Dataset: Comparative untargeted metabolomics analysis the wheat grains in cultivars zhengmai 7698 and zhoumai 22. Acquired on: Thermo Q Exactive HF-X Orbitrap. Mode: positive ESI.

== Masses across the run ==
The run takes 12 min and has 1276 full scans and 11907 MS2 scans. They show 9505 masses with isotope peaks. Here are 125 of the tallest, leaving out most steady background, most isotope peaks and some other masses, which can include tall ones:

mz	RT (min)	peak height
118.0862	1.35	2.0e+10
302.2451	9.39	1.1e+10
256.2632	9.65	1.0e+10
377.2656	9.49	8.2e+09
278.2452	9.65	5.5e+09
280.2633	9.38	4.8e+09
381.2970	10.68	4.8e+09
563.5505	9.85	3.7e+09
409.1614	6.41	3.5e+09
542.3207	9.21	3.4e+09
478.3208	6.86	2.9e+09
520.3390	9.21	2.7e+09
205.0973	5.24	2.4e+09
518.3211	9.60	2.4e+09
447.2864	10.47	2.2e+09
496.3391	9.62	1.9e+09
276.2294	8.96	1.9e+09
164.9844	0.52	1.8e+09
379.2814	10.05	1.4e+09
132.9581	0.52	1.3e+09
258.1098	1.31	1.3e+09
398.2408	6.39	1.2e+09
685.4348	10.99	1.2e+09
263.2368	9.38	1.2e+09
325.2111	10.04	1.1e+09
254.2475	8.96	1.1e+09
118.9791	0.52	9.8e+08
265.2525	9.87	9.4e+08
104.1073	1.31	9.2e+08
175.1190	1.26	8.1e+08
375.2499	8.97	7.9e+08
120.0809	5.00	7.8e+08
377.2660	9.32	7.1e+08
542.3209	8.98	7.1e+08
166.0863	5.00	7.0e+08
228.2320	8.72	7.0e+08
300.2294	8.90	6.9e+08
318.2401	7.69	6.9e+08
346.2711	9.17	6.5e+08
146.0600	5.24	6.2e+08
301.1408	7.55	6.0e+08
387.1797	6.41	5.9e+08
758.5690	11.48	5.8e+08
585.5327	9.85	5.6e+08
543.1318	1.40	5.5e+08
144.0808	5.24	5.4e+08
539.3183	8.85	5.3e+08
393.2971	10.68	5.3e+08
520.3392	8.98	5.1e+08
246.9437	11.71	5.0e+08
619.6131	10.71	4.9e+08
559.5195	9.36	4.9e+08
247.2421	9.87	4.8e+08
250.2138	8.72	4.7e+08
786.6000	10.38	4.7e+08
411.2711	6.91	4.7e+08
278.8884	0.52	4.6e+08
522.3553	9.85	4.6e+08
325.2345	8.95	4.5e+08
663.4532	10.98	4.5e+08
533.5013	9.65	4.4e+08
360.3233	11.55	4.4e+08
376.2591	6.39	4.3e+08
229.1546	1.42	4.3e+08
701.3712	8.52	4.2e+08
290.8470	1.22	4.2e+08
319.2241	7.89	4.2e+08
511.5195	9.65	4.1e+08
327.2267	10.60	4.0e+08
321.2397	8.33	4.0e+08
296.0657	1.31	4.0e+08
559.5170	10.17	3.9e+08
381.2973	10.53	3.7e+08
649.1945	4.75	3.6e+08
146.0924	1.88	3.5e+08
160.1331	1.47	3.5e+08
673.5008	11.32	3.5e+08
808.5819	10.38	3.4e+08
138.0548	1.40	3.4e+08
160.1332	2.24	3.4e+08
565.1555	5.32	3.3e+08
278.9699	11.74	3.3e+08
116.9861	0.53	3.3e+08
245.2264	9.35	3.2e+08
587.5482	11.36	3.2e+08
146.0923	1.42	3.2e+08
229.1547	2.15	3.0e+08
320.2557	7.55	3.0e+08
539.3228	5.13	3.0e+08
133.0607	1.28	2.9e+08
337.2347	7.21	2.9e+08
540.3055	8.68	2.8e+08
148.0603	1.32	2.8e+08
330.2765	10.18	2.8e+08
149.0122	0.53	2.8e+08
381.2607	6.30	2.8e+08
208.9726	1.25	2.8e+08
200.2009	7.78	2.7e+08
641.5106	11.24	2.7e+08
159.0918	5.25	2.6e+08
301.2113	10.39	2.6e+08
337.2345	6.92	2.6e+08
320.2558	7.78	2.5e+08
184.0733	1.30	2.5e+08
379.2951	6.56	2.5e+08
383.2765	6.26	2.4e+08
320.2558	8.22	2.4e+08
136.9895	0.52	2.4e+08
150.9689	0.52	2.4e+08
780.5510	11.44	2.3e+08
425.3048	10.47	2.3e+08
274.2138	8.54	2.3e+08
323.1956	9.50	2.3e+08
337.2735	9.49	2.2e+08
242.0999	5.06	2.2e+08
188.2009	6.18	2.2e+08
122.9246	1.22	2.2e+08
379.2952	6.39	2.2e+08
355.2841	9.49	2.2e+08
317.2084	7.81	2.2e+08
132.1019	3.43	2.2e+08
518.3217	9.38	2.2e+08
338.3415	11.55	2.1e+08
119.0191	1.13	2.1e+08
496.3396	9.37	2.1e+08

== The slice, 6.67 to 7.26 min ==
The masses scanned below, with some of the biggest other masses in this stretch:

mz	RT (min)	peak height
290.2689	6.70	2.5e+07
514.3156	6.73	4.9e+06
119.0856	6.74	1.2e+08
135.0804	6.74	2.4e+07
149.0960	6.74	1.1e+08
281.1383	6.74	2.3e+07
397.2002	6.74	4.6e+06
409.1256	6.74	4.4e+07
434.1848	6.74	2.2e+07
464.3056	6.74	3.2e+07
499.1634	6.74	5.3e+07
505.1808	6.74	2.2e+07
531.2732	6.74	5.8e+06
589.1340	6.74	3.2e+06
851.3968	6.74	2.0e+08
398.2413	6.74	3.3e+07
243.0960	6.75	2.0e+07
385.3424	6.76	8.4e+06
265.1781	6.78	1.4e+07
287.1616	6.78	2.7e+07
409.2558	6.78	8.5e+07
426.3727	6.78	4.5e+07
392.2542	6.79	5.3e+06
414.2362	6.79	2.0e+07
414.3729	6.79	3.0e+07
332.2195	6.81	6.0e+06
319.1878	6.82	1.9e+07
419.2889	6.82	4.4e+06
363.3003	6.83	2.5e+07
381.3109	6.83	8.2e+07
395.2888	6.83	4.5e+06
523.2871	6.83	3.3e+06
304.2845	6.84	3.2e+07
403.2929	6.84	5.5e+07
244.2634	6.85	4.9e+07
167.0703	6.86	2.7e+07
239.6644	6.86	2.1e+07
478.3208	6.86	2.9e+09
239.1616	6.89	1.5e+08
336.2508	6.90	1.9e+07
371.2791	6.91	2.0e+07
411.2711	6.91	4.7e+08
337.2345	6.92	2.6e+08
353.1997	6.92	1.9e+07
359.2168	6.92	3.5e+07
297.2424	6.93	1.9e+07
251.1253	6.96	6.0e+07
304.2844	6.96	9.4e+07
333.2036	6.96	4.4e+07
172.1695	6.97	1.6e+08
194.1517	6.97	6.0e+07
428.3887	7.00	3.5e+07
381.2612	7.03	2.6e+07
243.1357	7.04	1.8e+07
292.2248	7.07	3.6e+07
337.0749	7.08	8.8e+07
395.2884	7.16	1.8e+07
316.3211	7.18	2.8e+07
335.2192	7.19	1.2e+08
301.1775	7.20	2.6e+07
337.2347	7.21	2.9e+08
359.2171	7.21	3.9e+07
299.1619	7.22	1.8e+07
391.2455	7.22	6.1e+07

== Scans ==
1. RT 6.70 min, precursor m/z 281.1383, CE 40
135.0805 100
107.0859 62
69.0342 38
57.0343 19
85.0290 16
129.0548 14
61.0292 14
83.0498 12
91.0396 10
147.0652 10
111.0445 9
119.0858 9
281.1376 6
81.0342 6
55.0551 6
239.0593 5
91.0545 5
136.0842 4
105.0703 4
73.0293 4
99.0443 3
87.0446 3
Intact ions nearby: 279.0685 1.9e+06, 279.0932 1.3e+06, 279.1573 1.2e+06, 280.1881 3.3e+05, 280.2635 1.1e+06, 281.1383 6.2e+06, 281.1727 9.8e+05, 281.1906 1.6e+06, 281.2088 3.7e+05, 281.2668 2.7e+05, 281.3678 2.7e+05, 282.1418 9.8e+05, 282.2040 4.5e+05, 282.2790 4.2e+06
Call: Composition C15H21O5+; not identified further. (p = 1.00).
Fragment ions: 281.1376 = C15H21O5+ precursor | 147.0652 = C6H11O4+ | 135.0805 = C9H11O+ | 129.0548 = C6H9O3+ | 119.0858 = C9H11+ | 111.0445 = C6H7O2+ | 107.0859 = C8H11+ | 91.0545 = C7H7+ | 91.0396 = C3H7O3+ | 85.0290 = C4H5O2+ | 83.0498 = C5H7O+ | 81.0342 = C5H5O+ | 69.0342 = C4H5O+ | 61.0292 = C2H5O2+ | 57.0343 = C3H5O+ | 55.0551 = C4H7+
Structure candidates for C15H22O6 [M+H-H2O]+, most likely first: Cc1ccc(C2OC(CO)C(O)C(C(O)CO)O2)cc1C 0.27 | Cc1ccc(C2OCC(O)C(C(O)C(O)CO)O2)cc1C 0.09 | Cc1ccc(C2OCC(O)C(C(O)C(O)CO)O2)c(C)c1 0.07 | none of these 0.57

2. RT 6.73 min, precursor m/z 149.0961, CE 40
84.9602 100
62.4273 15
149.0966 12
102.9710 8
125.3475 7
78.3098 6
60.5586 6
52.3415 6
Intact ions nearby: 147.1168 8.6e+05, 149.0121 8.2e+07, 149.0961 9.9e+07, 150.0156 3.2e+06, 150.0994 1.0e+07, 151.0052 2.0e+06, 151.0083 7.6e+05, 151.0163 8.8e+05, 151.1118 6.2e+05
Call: Best ion formula, uncertain: C10H13O+. Much of the strong signal is not assigned to this ion.

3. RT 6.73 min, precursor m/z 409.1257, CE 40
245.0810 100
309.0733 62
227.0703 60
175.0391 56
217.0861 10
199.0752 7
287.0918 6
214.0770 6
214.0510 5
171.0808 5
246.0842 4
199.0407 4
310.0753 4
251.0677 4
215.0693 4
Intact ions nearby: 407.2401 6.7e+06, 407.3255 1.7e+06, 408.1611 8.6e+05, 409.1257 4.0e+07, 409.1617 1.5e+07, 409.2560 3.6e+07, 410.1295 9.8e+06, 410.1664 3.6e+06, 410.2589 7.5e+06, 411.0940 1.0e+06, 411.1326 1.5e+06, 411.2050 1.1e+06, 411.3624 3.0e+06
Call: Neutral formula C21H22O7 ([M+Na]+); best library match (9-acetyloxy-8,8-dimethyl-2-oxo-9,10-dihydropyrano[2,3-f]chromen-10-yl) (Z)-2-methylbut-2-enoate, SMILES CC=C(C)C(=O)OC1c2c(ccc3ccc(=O)oc23)OC(C)(C)C1OC(C)=O. Class: Phenylpropanoids and polyketides > Coumarins and derivatives.
Fragment ions: 309.0733 = C16H14NaO5+ | 287.0918 = C16H15O5+ (piece *C1c2c(ccc3ccc(=O)oc23)OC(C)(C)C1OC(C)=O) | 251.0677 = C14H12NaO3+ | 245.0810 = C14H13O4+ | 227.0703 = C14H11O3+ | 217.0861 = C13H13O3+ | 215.0693 = C11H12NaO3+ | 199.0752 = C13H11O2+ | 175.0391 = C10H7O3+ | 171.0808 = C12H11O+

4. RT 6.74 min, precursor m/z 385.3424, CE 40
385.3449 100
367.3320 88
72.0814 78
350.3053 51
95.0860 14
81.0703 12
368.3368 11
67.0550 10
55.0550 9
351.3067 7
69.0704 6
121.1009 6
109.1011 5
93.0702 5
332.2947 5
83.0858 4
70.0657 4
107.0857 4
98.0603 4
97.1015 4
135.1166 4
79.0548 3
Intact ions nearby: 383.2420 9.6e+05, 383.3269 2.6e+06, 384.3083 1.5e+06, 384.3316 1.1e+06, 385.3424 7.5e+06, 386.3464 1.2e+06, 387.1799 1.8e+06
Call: Ion C22H45N2O3+, likely [M+H]+ of C22H44N2O3; structure open. (p = 0.97).
Fragment ions: 385.3449 = C22H45N2O3+ precursor | 367.3320 = C22H43N2O2+ (loss of H2O) | 350.3053 = C22H40NO2+ (loss of H2O + NH3) | 332.2947 = C22H38NO+ (loss of 2 H2O + NH3) | 135.1166 = C10H15+ | 121.1009 = C9H13+ | 109.1011 = C8H13+ | 107.0857 = C8H11+ | 98.0603 = C5H8NO+ | 97.1015 = C7H13+ | 95.0860 = C7H11+ | 93.0702 = C7H9+ | 83.0858 = C6H11+ | 81.0703 = C6H9+ | 72.0814 = C4H10N+ | 70.0657 = C4H8N+ | 69.0704 = C5H9+ | 67.0550 = C5H7+ | 55.0550 = C4H7+

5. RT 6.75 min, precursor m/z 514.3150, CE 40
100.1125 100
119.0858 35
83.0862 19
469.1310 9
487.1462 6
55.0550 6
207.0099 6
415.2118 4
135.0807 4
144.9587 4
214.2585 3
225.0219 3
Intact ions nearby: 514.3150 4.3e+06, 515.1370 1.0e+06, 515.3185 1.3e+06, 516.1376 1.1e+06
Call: Best ion formula, uncertain: C30H44NO6+. (p = 0.81).
Fragment ions: 415.2118 = C24H31O6+ (loss of C6H13N) | 135.0807 = C9H11O+ | 119.0858 = C9H11+ | 100.1125 = C6H14N+ | 83.0862 = C6H11+ | 55.0550 = C4H7+

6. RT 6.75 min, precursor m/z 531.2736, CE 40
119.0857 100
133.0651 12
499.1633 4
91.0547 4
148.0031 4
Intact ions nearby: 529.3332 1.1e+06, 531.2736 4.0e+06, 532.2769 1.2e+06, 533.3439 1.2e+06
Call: Fragments with one fitting formula: 119.0857 C9H11+. Ranked ion formulas (unconfirmed): C25H43N2O8S+, score 0.38.

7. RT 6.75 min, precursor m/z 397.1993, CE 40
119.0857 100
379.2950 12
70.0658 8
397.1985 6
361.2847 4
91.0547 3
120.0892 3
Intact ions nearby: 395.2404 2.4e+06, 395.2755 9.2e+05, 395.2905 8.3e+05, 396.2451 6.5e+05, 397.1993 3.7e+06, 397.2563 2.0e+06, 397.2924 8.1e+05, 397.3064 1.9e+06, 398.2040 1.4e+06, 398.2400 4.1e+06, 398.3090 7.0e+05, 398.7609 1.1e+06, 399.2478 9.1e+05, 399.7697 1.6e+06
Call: Composition C24H29O5+; not identified further. (p = 0.96).
Fragment ions: 397.1985 = C24H29O5+ precursor | 119.0857 = C9H11+
Structure candidates for C24H30O6 [M+H-H2O]+, most likely first: Dimethyldibenzylidene sorbitol, Cc1ccc(C2OC3COC(c4ccc(C)c(C)c4)OC3C(C(O)CO)O2)cc1C 0.21 | Cc1ccc(C)c(C2OC3COC(c4cc(C)ccc4C)OC3C(C(O)CO)O2)c1 0.07 | none of these 0.72

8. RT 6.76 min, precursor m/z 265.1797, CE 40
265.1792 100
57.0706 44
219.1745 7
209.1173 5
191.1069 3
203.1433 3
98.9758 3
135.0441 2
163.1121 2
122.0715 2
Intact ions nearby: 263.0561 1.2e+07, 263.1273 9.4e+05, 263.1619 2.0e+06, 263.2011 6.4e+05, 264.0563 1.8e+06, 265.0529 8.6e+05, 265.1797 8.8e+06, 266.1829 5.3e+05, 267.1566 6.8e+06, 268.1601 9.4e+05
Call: Composition C16H25O3+; not identified further. (p = 1.00).
Fragment ions: 265.1792 = C16H25O3+ precursor | 219.1745 = C15H23O+ (loss of CH2O2) | 209.1173 = C12H17O3+ (loss of C4H8) | 203.1433 = C14H19O+ (loss of C2H6O2) | 191.1069 = C12H15O2+ (loss of C4H10O) | 135.0441 = C8H7O2+ | 57.0706 = C4H9+

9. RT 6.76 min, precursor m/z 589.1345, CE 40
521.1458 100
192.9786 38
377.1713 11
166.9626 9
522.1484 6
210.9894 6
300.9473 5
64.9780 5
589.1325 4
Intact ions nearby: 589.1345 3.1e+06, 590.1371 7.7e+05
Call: Ranked ion formulas (unconfirmed): C29H27ClN2NaO8+, score 0.10.

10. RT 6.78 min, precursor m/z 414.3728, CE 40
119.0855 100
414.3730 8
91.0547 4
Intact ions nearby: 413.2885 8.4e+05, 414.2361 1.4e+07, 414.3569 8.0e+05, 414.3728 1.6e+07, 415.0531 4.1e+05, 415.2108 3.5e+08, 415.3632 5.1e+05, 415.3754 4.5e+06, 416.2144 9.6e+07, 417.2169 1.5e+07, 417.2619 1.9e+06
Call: Best ion formula, uncertain: C28H48NO+. (p = 0.78).
Fragment ions: 414.3730 = C28H48NO+ precursor | 119.0855 = C9H11+ | 91.0547 = C7H7+

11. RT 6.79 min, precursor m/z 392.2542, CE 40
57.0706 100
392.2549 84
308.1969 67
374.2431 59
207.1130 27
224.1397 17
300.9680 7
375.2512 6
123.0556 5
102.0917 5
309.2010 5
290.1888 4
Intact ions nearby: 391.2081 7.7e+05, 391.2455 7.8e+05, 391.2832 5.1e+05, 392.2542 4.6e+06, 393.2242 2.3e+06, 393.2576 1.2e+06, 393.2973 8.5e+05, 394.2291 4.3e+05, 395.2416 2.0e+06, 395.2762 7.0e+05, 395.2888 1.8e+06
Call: Ion C21H34N3O4+, likely [M+H]+ of C21H33N3O4; structure open. (p = 0.75).
Fragment ions: 392.2549 = C21H34N3O4+ precursor | 308.1969 = C16H26N3O3+ (loss of C5H8O) | 224.1397 = C11H18N3O2+ | 207.1130 = C11H15N2O2+ | 123.0556 = C6H7N2O+ | 102.0917 = C5H12NO+ | 57.0706 = C4H9+
Structure candidates for C21H33N3O4 [M+H]+, most likely first: CC(C)(C)C(=O)Nc1cc(NC(=O)C(C)(C)C)c(O)c(NC(=O)C(C)(C)C)c1 (in silico) 0.19 | none of these 0.81

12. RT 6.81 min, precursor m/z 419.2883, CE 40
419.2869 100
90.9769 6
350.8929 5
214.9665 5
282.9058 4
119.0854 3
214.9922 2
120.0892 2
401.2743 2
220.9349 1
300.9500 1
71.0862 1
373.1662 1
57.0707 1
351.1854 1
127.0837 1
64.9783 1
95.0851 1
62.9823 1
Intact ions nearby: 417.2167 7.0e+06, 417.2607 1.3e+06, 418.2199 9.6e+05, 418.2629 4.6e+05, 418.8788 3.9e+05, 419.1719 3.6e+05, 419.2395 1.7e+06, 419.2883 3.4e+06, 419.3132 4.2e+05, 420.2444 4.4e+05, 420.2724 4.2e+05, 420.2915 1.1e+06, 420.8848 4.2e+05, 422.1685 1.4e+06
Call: Best ion formula, uncertain: C22H40N2NaO4+. This ion alone may not settle the call.

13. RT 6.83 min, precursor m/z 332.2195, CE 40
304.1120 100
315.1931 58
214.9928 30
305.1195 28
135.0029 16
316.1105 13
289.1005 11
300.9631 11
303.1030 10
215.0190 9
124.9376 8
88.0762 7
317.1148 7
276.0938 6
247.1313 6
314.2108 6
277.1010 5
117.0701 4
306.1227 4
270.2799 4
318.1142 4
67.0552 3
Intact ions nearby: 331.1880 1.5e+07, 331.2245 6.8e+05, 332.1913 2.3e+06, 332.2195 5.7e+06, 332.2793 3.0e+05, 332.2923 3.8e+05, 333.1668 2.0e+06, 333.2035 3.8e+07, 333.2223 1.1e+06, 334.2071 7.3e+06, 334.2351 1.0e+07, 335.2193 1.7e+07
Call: Precursor loses NH3 to 315.1931. Fragments with one fitting formula: 88.0762 C4H10NO+.

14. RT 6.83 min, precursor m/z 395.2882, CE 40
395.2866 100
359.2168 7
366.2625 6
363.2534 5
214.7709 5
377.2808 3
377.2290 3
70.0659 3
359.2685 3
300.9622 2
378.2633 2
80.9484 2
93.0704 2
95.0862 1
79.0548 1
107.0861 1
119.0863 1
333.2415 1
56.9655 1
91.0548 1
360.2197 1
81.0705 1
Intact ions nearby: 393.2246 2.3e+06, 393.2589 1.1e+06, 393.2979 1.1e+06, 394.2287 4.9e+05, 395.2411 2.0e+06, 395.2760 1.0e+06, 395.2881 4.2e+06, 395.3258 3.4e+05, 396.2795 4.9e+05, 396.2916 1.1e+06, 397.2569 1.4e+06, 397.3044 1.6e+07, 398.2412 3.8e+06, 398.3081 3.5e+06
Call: Precursor loses NH3 to 378.2633, 2 H2O to 359.2685. Fragments with one fitting formula: 119.0863 C9H11+, 107.0861 C8H11+, 95.0862 C7H11+, 93.0704 C7H9+, 91.0548 C7H7+, 81.0705 C6H9+, 79.0548 C6H7+, 70.0659 C4H8N+.

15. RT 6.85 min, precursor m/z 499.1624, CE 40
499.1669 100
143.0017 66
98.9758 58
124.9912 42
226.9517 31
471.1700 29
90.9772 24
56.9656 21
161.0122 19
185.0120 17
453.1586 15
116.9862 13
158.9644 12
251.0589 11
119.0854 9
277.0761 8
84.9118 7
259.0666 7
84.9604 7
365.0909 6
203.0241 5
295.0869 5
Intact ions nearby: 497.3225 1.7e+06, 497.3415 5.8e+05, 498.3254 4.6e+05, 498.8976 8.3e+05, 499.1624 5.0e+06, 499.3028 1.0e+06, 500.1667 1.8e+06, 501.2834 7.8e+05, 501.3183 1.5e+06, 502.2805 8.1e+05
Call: Precursor loses CO to 471.1700, CH2O2 to 453.1586. Fragments with one fitting formula: 119.0854 C9H11+.

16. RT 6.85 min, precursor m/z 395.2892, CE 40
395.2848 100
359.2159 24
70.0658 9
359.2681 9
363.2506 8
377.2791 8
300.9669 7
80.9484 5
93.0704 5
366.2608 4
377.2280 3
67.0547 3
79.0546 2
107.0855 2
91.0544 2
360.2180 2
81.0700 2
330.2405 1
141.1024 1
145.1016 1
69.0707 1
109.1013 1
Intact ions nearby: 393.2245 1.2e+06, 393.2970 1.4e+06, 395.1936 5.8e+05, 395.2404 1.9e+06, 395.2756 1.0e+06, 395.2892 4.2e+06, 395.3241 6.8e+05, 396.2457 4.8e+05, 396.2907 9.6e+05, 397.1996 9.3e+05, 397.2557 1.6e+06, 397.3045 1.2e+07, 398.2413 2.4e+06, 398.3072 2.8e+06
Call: Precursor loses H2O to 377.2791, 2 H2O to 359.2681. Fragments with one fitting formula: 145.1016 C11H13+, 141.1024 C7H13N2O+, 109.1013 C8H13+, 107.0855 C8H11+, 93.0704 C7H9+, 91.0544 C7H7+, 81.0700 C6H9+, 79.0546 C6H7+, 70.0658 C4H8N+, 69.0707 C5H9+, 67.0547 C5H7+.

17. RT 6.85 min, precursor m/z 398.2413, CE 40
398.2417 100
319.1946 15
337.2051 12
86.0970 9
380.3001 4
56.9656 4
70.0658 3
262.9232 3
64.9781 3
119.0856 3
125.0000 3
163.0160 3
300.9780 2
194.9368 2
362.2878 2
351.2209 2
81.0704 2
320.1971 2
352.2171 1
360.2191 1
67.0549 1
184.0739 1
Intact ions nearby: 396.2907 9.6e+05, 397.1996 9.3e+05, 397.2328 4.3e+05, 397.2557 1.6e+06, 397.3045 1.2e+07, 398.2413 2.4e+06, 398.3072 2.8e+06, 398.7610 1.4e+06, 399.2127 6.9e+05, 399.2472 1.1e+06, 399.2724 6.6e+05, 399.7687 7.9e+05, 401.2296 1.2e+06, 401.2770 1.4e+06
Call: Best ion formula, uncertain: C21H33N3NaO3+. This ion alone may not settle the call. The spectrum may be mixed.

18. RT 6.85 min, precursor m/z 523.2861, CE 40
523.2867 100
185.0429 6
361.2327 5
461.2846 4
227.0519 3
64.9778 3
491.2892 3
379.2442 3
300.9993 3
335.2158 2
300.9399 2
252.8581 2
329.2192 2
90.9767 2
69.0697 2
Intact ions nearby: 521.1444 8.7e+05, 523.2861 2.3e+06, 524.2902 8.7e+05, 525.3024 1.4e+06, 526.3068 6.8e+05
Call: Composition C26H44NaO9+; not identified further. This scan alone may not settle the call.

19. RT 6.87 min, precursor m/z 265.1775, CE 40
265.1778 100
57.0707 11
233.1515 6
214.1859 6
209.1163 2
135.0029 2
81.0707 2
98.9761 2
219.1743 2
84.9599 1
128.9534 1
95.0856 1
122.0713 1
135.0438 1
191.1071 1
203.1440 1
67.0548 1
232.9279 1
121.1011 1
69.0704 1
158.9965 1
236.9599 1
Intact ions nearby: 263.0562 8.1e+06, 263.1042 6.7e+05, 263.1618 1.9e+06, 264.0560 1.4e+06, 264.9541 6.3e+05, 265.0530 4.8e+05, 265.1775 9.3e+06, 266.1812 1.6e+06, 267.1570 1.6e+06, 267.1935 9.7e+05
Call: Best ion formula, uncertain: C14H26NaO3+. (p = 0.63).
Fragment ions: 265.1778 = C14H26NaO3+ precursor | 233.1515 = C13H22NaO2+ (loss of CH4O) | 209.1163 = C10H18NaO3+ (loss of C4H8) | 121.1011 = C9H13+ | 95.0856 = C7H11+ | 81.0707 = C6H9+ | 69.0704 = C5H9+ | 67.0548 = C5H7+ | 57.0707 = C4H9+

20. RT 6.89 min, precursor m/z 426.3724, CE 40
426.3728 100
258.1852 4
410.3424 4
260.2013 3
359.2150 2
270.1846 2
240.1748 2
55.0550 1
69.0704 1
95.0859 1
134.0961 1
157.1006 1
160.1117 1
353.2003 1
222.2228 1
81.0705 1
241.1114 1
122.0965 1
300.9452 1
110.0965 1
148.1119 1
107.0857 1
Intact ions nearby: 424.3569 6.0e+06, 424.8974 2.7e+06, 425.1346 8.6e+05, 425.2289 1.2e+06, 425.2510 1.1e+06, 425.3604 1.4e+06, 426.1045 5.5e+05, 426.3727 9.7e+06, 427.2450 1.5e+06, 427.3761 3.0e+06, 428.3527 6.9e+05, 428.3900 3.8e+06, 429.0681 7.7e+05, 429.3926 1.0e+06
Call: Best ion formula, uncertain: C29H48NO+. This scan alone may not settle the call. (p = 0.75).
Fragment ions: 426.3728 = C29H48NO+ precursor | 410.3424 = C28H44NO+ (loss of CH4) | 260.2013 = C17H26NO+ | 258.1852 = C17H24NO+ | 240.1748 = C17H22N+ | 222.2228 = C15H28N+ | 160.1117 = C11H14N+ | 148.1119 = C10H14N+ | 134.0961 = C9H12N+ | 122.0965 = C8H12N+ | 110.0965 = C7H12N+ | 107.0857 = C8H11+ | 95.0859 = C7H11+ | 81.0705 = C6H9+ | 69.0704 = C5H9+ | 55.0550 = C4H7+

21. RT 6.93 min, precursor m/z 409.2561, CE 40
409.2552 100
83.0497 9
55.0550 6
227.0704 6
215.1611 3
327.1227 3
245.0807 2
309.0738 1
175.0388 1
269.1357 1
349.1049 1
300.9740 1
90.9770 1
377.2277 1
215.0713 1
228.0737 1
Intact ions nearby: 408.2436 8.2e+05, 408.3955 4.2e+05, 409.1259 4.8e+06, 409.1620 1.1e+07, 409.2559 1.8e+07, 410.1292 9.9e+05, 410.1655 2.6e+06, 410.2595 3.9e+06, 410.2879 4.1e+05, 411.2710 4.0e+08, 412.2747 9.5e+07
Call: Best ion formula, uncertain: C21H38NaO6+. This ion alone may not settle the call. (p = 0.76).
Fragment ions: 409.2552 = C21H38NaO6+ precursor | 269.1357 = C12H22NaO5+ | 83.0497 = C5H7O+ | 55.0550 = C4H7+

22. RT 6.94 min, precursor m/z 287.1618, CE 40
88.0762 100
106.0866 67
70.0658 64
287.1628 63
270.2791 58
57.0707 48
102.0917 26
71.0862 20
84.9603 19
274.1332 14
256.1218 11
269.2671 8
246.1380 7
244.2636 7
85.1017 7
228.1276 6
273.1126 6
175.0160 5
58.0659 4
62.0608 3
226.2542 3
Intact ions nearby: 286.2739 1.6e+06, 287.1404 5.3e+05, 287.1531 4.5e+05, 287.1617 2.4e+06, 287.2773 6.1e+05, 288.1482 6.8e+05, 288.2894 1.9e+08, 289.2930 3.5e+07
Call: Fragments with one fitting formula: 106.0866 C4H12NO2+, 102.0917 C5H12NO+, 88.0762 C4H10NO+, 85.1017 C6H13+, 71.0862 C5H11+, 70.0658 C4H8N+, 57.0707 C4H9+.

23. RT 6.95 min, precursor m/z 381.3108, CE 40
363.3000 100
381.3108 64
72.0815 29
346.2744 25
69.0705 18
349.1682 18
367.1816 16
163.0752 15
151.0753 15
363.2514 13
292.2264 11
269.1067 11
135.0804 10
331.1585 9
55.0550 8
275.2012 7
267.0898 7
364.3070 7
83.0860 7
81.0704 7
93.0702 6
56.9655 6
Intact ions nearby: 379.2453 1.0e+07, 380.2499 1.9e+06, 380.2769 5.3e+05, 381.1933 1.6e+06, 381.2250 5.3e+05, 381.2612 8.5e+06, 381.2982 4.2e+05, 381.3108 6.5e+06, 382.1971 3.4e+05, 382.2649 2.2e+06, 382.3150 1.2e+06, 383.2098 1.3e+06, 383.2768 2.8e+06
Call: Best ion formula, uncertain: C22H41N2O3+. (p = 0.56) The spectrum may be mixed.
Fragment ions: 381.3108 = C22H41N2O3+ precursor | 363.3000 = C22H39N2O2+ (loss of H2O) | 346.2744 = C22H36NO2+ (loss of H2O + NH3) | 163.0752 = C10H11O2+ | 151.0753 = C9H11O2+ | 135.0804 = C9H11O+ | 93.0702 = C7H9+ | 83.0860 = C6H11+ | 81.0704 = C6H9+ | 72.0815 = C4H10N+ | 69.0705 = C5H9+ | 55.0550 = C4H7+

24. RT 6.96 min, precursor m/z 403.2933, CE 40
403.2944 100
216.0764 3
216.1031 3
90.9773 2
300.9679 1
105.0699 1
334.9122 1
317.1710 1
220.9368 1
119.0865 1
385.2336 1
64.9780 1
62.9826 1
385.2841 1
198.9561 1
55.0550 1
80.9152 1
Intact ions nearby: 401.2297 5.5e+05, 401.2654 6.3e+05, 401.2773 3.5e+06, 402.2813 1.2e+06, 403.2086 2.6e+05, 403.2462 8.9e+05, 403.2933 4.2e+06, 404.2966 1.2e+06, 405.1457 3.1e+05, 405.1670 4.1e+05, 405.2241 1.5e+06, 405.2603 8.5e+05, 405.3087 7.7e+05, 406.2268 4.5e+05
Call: Comes out with scan 23, and together they fit one molecule, C22H40N2O3, as [M+H]+ there and [M+Na]+ here. Going by this scan only: Precursor loses H2O to 385.2841. Fragments with one fitting formula: 119.0865 C9H11+, 105.0699 C8H9+, 55.0550 C4H7+.

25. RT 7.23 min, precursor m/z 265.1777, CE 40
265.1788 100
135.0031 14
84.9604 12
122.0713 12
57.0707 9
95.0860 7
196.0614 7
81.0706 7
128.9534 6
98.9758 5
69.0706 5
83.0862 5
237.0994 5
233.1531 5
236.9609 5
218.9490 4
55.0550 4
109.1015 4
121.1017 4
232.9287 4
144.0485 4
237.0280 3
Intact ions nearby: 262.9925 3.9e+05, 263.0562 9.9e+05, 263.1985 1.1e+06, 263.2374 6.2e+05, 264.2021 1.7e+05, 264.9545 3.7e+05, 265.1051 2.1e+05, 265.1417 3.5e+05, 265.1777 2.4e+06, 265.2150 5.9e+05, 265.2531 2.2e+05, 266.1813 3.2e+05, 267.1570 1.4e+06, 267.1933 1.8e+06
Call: Best ion formula, uncertain: C14H26NaO3+.

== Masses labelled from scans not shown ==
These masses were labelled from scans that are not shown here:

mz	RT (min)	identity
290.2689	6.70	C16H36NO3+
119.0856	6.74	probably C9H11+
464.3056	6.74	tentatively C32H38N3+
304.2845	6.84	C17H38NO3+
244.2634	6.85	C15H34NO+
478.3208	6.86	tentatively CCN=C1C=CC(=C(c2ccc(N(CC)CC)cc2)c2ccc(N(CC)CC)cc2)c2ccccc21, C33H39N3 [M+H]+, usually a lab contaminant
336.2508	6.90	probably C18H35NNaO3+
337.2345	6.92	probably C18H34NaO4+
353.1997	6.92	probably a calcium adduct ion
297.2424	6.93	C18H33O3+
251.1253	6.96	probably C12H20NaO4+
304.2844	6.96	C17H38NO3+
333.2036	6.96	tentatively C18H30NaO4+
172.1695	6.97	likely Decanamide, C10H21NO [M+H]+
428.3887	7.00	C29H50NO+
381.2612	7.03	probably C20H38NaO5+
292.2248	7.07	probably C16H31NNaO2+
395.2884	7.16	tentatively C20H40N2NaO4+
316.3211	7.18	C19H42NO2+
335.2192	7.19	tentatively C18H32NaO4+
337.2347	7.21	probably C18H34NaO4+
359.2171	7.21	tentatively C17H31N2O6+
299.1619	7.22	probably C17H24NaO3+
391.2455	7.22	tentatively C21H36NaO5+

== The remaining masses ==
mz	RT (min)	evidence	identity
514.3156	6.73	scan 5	tentatively C30H44NO6+
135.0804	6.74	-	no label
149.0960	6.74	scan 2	tentatively C10H13O+ (the spectrum may be mixed)
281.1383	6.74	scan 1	C15H21O5+
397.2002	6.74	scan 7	C24H29O5+
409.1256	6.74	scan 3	putatively (9-acetyloxy-8,8-dimethyl-2-oxo-9,10-dihydropyrano[2,3-f]chromen-10-yl) (Z)-2-methylbut-2-enoate, C21H22O7 [M+Na]+
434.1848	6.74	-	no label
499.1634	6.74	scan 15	no label
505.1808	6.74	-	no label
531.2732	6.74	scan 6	no label
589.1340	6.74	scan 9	no label
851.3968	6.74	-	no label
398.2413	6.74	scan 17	tentatively C21H33N3NaO3+ (the spectrum may be mixed)
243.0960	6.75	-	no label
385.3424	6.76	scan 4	probably C22H44N2O3 [M+H]+
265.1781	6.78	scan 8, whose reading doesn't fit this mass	no label
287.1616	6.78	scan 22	no label
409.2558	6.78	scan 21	tentatively C21H38NaO6+
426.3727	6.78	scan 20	tentatively C29H48NO+
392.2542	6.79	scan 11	probably C21H33N3O4 [M+H]+
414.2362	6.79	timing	probably [M+Na]+ of the molecule that gives 392.2542 (C21H33N3O4)
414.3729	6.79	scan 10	tentatively C28H48NO+
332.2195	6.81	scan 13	no label
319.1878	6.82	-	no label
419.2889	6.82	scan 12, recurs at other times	tentatively C22H40N2NaO4+ (perhaps background, or a peak's tail)
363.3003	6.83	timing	probably [M+H-H2O]+ of the molecule that gives 381.3109 (tentatively C22H40N2O3)
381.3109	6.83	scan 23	tentatively C22H41N2O3+ (the spectrum may be mixed), which with 403.2929 and 363.3003 fits [M+H]+ of C22H40N2O3
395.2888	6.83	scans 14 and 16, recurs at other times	no label (perhaps background, or a peak's tail)
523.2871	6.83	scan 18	probably C26H44NaO9+
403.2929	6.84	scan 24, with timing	probably [M+Na]+ of the molecule that gives 381.3109 (tentatively C22H40N2O3)
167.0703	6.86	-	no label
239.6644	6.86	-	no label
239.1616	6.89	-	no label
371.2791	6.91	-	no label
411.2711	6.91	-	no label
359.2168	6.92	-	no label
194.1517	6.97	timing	probably [M+Na]+ of the molecule that gives 172.1695 (likely Decanamide)
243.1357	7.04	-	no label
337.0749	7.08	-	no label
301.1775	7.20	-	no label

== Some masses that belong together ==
- At 6.79 min, 2 masses probably come from one molecule, C21H33N3O4: 392.2542 [M+H]+ and 414.2362 [M+Na]+.
- At 6.83 min, 3 masses probably come from one molecule, C22H40N2O3: 381.3109 [M+H]+, 403.2929 [M+Na]+ and 363.3003 [M+H-H2O]+.
- At 6.97 min, 2 masses probably come from one molecule, likely Decanamide (C10H21NO): 172.1695 [M+H]+ and 194.1517 [M+Na]+.